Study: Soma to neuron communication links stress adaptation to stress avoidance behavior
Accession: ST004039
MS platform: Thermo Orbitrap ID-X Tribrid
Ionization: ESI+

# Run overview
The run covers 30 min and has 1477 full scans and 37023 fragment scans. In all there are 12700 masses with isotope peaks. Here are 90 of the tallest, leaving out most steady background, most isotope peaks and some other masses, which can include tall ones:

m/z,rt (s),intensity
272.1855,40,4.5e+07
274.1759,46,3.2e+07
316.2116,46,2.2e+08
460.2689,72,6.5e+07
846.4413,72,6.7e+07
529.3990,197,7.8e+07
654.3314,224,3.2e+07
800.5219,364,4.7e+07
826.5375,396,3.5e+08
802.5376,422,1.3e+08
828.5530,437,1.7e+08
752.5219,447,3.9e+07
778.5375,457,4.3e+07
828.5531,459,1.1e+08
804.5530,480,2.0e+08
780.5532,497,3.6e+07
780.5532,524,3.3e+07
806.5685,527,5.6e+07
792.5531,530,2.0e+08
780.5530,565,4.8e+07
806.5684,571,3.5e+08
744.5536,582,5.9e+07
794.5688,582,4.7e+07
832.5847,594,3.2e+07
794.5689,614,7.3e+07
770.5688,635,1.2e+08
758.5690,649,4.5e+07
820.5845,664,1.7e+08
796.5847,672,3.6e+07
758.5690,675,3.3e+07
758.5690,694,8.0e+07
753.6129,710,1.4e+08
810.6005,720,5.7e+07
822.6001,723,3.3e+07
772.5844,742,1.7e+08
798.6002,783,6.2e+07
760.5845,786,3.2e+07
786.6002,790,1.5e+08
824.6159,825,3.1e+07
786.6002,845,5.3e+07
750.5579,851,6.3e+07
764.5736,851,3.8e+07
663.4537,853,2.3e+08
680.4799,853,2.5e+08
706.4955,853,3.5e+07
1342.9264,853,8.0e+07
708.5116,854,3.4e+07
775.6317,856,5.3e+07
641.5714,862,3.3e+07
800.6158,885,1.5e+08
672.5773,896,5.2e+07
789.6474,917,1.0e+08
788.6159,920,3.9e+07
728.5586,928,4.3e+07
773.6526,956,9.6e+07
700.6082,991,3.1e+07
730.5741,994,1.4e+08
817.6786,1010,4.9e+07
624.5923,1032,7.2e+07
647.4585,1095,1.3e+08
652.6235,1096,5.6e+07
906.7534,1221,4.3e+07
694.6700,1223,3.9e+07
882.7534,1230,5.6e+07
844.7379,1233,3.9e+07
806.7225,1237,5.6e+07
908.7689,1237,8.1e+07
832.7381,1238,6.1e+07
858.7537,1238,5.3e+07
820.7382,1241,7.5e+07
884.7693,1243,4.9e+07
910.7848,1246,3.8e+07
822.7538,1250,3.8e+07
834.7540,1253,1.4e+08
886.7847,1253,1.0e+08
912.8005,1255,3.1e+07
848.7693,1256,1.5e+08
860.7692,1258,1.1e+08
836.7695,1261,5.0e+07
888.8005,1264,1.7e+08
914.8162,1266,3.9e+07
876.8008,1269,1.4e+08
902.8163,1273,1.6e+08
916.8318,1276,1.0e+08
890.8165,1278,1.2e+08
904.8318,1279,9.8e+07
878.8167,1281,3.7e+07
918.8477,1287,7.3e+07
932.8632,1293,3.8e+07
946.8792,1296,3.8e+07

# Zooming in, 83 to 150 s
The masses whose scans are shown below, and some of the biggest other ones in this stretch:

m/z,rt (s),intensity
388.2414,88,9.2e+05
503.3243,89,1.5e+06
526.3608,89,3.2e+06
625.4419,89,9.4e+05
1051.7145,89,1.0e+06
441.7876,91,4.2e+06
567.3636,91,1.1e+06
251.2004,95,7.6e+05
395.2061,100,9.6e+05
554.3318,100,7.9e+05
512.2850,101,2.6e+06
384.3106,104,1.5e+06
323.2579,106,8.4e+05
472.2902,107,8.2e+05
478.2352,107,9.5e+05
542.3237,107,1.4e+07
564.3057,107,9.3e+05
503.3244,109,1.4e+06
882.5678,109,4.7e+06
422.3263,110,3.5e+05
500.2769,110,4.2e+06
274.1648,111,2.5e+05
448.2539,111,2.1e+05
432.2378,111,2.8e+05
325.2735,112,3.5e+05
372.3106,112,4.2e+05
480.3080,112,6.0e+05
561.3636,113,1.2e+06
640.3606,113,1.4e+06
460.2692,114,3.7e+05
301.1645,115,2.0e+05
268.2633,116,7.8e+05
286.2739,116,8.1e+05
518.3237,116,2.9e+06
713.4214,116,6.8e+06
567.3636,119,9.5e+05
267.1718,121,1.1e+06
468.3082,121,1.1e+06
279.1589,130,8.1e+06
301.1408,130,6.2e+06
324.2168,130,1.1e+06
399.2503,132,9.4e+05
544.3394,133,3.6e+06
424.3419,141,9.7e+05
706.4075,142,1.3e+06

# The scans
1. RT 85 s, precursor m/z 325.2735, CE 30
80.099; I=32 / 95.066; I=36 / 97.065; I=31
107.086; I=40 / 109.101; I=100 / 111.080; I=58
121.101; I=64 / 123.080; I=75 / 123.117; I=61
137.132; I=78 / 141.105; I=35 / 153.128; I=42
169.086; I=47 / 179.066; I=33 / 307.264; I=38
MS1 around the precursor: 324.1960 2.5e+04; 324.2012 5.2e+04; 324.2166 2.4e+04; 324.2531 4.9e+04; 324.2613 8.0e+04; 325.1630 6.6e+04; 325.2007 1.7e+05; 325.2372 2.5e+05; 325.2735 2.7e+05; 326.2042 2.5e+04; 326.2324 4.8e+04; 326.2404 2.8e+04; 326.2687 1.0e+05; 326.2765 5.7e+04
Composition C20H37O3+; not identified further. Confidence 0.97.
Peak formulas, by exact mass:
97.065 = C6H9O+
107.086 = C8H11+
109.101 = C8H13+
111.080 = C7H11O+
121.101 = C9H13+
123.080 = C8H11O+
123.117 = C9H15+
137.132 = C10H17+ loss of C10H20O3
153.128 = C10H17O+ loss of C10H20O2
169.086 = C9H13O3+ loss of C11H24

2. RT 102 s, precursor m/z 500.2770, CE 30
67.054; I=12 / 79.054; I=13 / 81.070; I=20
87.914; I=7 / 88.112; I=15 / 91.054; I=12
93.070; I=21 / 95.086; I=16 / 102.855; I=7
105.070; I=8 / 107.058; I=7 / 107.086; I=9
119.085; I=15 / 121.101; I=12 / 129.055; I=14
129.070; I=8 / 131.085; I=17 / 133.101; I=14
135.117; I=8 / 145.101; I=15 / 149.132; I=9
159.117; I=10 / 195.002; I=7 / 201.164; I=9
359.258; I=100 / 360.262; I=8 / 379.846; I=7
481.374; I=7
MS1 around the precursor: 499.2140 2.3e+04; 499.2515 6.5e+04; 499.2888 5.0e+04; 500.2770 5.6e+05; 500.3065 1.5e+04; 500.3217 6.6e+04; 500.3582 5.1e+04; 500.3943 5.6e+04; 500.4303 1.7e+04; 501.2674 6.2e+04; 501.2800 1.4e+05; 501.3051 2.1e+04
Fragments are those of a lysophosphatidylethanolamine. Mass fits LPE 20:5, C25H42NO7P, as [M+H]+.
Peak formulas, by exact mass:
67.054 = C5H7+
79.054 = C6H7+
81.070 = C6H9+
88.112 = C5H14N+
91.054 = C7H7+
93.070 = C7H9+
95.086 = C7H11+
105.070 = C8H9+
107.086 = C8H11+
119.085 = C9H11+
121.101 = C9H13+
129.055 = C6H9O3+
129.070 = C10H9+
131.085 = C10H11+
133.101 = C10H13+
135.117 = C10H15+
145.101 = C11H13+
149.132 = C11H17+
159.117 = C12H15+
201.164 = C15H21+
359.258 = C23H35O3+ loss of C2H8NO4P

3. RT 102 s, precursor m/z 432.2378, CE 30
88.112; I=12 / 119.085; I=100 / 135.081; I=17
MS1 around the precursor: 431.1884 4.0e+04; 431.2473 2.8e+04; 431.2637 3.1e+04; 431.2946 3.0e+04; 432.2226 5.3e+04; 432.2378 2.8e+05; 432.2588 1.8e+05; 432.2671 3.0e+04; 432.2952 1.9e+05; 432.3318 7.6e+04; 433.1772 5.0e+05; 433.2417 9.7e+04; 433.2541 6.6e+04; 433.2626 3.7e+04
Best ion formula, uncertain: C24H34NO6+. Confidence 0.80. The spectrum may be mixed.
Peak formulas, by exact mass:
88.112 = C5H14N+
119.085 = C9H11+
135.081 = C9H11O+

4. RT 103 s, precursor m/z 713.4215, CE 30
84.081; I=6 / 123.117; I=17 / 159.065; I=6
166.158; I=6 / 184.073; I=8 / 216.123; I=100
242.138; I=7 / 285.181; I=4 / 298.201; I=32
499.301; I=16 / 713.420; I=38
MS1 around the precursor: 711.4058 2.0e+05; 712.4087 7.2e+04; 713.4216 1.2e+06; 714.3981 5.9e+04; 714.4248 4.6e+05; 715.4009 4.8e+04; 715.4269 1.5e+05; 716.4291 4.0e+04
Best ion formula, uncertain: C36H61N2O12+. Confidence 0.67.
Peak formulas, by exact mass:
84.081 = C5H10N+
123.117 = C9H15+
159.065 = C7H11O4+
166.158 = C11H20N+
216.123 = C10H18NO4+
242.138 = C12H20NO4+
285.181 = C14H25N2O4+
298.201 = C16H28NO4+
499.301 = C25H43N2O8+
713.420 = C36H61N2O12+ precursor

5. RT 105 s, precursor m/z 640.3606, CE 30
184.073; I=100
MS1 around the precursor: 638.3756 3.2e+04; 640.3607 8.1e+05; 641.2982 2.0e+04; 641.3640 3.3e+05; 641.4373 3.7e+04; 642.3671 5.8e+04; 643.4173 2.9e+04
Best ion formula, uncertain: C33H55NO9P+.
Peak formulas, by exact mass:
184.073 = C5H15NO4P+

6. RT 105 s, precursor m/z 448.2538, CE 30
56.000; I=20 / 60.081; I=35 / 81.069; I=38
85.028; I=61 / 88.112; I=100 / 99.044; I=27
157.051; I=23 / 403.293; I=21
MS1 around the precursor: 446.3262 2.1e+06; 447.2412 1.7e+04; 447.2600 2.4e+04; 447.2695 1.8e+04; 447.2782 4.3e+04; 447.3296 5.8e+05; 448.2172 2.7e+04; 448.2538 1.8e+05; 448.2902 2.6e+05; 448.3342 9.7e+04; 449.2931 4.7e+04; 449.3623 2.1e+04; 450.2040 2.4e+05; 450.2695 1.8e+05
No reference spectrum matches. Tentative formulas, best first: C21H38NO9+, score 0.80. Assuming C21H38NO9+: assigned product ions: 99.044 C5H7O2+, 85.028 C4H5O2+, 81.069 C6H9+. The spectrum may be mixed.

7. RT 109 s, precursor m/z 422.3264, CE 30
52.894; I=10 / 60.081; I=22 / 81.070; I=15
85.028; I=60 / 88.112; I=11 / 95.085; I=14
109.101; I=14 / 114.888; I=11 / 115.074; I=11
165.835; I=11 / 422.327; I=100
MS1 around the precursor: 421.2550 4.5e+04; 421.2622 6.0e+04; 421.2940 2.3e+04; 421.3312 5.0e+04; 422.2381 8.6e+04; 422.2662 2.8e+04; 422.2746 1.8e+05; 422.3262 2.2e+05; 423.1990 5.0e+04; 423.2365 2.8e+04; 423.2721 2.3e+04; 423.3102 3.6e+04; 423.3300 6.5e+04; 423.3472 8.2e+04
Composition C25H44NO4+; not identified further. Confidence 1.00. Class: Fatty Acyls.
Peak formulas, by exact mass:
60.081 = C3H10N+
81.070 = C6H9+
85.028 = C4H5O2+
88.112 = C5H14N+
95.085 = C7H11+
109.101 = C8H13+
115.074 = C6H11O2+
422.327 = C25H44NO4+ precursor

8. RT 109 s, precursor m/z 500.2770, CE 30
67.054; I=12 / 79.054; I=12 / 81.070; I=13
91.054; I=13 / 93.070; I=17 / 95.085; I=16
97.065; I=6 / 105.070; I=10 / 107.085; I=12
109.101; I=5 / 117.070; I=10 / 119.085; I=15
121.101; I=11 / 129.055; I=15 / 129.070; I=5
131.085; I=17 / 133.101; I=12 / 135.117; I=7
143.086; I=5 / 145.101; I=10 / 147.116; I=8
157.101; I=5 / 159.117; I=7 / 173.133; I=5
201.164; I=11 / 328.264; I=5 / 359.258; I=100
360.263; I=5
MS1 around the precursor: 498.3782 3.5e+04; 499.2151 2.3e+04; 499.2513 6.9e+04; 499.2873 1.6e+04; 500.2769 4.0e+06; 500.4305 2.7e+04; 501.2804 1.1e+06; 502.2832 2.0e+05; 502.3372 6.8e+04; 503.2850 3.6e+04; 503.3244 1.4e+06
[M+H]+ of LPE 20:5, C25H42NO7P (rule-based lipid annotation).
Peak formulas, by exact mass:
67.054 = C5H7+
79.054 = C6H7+
81.070 = C6H9+
91.054 = C7H7+
93.070 = C7H9+
95.085 = C7H11+
97.065 = C6H9O+
105.070 = C8H9+
107.085 = C8H11+
109.101 = C8H13+
117.070 = C9H9+
119.085 = C9H11+
121.101 = C9H13+
129.055 = C6H9O3+
129.070 = C10H9+
131.085 = C10H11+
133.101 = C10H13+
135.117 = C10H15+
145.101 = C11H13+
147.116 = C11H15+
157.101 = C12H13+
159.117 = C12H15+
173.133 = C13H17+
201.164 = C15H21+
328.264 = C22H34NO+ loss of C3H9O6P
359.258 = C23H35O3+ loss of C2H8NO4P

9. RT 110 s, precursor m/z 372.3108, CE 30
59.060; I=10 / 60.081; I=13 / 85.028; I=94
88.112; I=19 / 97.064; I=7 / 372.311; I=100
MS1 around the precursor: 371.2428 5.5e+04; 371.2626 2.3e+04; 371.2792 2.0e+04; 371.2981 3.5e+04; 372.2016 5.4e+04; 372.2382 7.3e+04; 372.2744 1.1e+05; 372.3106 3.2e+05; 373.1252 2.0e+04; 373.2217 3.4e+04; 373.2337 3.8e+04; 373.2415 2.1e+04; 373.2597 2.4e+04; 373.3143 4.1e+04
Best ion formula, uncertain: C21H42NO4+. Confidence 0.72. Class: Fatty Acyls.
Peak formulas, by exact mass:
60.081 = C3H10N+
85.028 = C4H5O2+
88.112 = C5H14N+
97.064 = C6H9O+
372.311 = C21H42NO4+ precursor

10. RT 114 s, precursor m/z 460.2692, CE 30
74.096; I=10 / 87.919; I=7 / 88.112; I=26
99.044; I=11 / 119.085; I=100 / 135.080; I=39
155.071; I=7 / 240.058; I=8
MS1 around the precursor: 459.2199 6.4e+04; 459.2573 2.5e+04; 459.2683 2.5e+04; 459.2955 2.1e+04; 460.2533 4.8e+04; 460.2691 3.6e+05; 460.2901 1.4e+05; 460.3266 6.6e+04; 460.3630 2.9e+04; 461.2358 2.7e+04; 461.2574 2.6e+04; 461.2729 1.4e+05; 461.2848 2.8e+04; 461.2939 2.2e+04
Best ion formula, uncertain: C26H38NO6+. Confidence 0.57.
Peak formulas, by exact mass:
74.096 = C4H12N+
88.112 = C5H14N+
99.044 = C5H7O2+
119.085 = C9H11+
135.080 = C9H11O+

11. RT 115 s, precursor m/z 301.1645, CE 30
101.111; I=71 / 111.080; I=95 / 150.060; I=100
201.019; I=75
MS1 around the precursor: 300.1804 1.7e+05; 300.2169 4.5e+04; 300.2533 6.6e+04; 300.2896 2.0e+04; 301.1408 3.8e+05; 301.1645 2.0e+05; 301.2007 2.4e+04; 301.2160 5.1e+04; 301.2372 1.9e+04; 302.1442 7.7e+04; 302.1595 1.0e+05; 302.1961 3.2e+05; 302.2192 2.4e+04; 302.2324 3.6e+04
Best ion formula, uncertain: C15H25O6+. A better scan would help confirm this. The spectrum may be mixed.

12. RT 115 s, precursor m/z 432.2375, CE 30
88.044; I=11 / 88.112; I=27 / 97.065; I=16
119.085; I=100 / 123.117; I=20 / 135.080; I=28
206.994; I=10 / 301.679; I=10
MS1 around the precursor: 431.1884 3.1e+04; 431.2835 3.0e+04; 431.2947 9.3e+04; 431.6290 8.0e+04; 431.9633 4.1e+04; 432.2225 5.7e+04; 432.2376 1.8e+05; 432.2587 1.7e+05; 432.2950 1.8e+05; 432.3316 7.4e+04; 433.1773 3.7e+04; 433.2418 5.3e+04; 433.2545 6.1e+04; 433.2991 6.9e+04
Best ion formula, uncertain: C24H34NO6+. A better scan would help confirm this. Confidence 0.89. The spectrum may be mixed.
Peak formulas, by exact mass:
88.112 = C5H14N+
97.065 = C6H9O+
119.085 = C9H11+
123.117 = C9H15+
135.080 = C9H11O+

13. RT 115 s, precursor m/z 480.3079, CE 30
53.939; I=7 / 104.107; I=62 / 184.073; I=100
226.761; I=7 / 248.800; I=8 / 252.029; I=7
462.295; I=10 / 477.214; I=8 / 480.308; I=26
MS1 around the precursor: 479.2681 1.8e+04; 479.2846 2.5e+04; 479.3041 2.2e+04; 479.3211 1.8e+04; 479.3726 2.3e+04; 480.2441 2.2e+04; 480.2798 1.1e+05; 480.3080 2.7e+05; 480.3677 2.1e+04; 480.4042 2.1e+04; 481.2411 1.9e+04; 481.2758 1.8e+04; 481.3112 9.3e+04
Fragments are those of a lysophosphatidylcholine. Mass fits LPC 15:1, C23H46NO7P, as [M+H]+. The chain is known only by its carbons and double bonds.
Peak formulas, by exact mass:
104.107 = C5H14NO+
184.073 = C5H15NO4P+
480.308 = C23H47NO7P+ precursor

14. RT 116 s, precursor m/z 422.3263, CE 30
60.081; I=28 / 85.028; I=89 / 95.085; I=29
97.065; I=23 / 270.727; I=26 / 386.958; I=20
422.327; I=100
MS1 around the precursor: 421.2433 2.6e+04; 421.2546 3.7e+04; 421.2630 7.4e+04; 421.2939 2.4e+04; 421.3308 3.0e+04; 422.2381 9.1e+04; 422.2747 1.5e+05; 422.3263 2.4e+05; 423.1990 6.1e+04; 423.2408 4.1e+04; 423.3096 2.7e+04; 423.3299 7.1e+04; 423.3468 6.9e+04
Composition C25H44NO4+; not identified further. Confidence 1.00. Class: Fatty Acyls.
Peak formulas, by exact mass:
60.081 = C3H10N+
85.028 = C4H5O2+
95.085 = C7H11+
97.065 = C6H9O+
422.327 = C25H44NO4+ precursor

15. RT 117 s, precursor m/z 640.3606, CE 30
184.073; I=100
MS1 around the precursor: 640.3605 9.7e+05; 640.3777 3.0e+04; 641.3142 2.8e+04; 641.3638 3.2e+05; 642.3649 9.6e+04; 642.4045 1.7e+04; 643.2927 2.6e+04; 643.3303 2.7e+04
Best ion formula, uncertain: C33H55NO9P+.
Peak formulas, by exact mass:
184.073 = C5H15NO4P+

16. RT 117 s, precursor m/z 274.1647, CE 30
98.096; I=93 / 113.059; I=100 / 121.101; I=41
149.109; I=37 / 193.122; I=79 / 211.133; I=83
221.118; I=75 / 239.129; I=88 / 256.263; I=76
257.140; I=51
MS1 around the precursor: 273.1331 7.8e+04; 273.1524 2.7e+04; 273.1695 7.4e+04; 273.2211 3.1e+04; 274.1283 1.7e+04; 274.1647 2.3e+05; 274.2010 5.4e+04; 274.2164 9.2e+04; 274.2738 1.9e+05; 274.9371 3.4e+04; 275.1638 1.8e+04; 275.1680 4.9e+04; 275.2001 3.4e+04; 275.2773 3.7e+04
Composition C13H24NO5+; not identified further. Confidence 1.00.
Peak formulas, by exact mass:
113.059 = C6H9O2+ loss of C7H15NO3
121.101 = C9H13+ loss of C4H11NO5
193.122 = C12H17O2+
211.133 = C12H19O3+ loss of CH5NO2
221.118 = C13H17O3+ loss of 2 H2O + NH3

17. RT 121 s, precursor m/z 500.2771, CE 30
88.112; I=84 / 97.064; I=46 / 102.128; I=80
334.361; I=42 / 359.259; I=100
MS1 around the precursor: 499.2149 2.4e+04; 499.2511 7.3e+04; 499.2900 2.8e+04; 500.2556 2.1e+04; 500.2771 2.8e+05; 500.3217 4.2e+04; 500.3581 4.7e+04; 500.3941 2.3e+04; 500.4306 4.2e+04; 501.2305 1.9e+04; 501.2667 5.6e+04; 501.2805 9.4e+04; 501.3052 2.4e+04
Level 3: LPE 20:5 | C25H42NO7P | [M+H]+.
Peak formulas, by exact mass:
88.112 = C5H14N+
97.064 = C6H9O+
102.128 = C6H16N+

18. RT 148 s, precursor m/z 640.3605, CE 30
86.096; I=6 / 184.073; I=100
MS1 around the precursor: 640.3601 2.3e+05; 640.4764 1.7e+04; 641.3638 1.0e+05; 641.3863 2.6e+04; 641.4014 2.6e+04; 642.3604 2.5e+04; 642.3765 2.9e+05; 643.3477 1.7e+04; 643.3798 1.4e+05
Composition C31H56NNaO9P+; not identified further. Confidence 0.90. Class: Glycerophospholipids. This ion alone may not settle the call.
Peak formulas, by exact mass:
86.096 = C5H12N+

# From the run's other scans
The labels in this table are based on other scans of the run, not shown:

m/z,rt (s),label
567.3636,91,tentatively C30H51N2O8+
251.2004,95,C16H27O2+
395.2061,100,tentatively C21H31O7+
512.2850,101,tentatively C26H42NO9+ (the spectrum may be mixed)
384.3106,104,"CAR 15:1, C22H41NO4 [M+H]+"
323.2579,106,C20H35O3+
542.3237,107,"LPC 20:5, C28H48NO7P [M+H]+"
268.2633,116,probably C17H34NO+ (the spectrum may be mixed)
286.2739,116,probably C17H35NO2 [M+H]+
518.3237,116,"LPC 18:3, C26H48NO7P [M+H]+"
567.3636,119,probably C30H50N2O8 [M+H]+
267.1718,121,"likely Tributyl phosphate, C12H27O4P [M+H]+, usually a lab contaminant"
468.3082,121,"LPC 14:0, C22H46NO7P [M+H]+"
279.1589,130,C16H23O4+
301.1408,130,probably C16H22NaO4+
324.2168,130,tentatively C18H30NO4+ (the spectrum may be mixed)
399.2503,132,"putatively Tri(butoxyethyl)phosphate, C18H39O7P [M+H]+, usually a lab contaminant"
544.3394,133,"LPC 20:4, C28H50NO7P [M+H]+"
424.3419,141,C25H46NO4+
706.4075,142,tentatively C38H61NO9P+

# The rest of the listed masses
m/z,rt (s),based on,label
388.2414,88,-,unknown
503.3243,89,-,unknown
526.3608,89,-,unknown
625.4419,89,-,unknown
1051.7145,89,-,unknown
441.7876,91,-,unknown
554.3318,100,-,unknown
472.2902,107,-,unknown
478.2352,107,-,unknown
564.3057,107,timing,probably [M+Na]+ of the molecule that gives 542.3237 (LPC 20:5)
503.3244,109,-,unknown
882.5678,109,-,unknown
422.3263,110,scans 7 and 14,C25H44NO4+
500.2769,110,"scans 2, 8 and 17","LPE 20:5, C25H42NO7P [M+H]+"
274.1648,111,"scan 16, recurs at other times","C13H24NO5+ (perhaps background, or a peak's tail)"
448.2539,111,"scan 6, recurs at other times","unknown (perhaps background, or a peak's tail)"
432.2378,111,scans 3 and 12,tentatively C24H34NO6+ (the spectrum may be mixed)
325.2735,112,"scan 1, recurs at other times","C20H37O3+ (perhaps background, or a peak's tail)"
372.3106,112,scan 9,tentatively C21H42NO4+
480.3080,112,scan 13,"LPC 15:1, C23H46NO7P [M+H]+"
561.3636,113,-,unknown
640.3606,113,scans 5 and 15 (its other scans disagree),tentatively C33H55NO9P+
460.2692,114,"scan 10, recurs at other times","tentatively C26H38NO6+ (perhaps background, or a peak's tail)"
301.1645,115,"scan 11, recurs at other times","tentatively C15H25O6+ (the spectrum may be mixed) (perhaps background, or a peak's tail)"
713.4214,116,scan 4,tentatively C36H61N2O12+

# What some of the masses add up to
- At 107 s, 2 masses probably come from one molecule, LPC 20:5 (C28H48NO7P): 542.3237 [M+H]+ and 564.3057 [M+Na]+.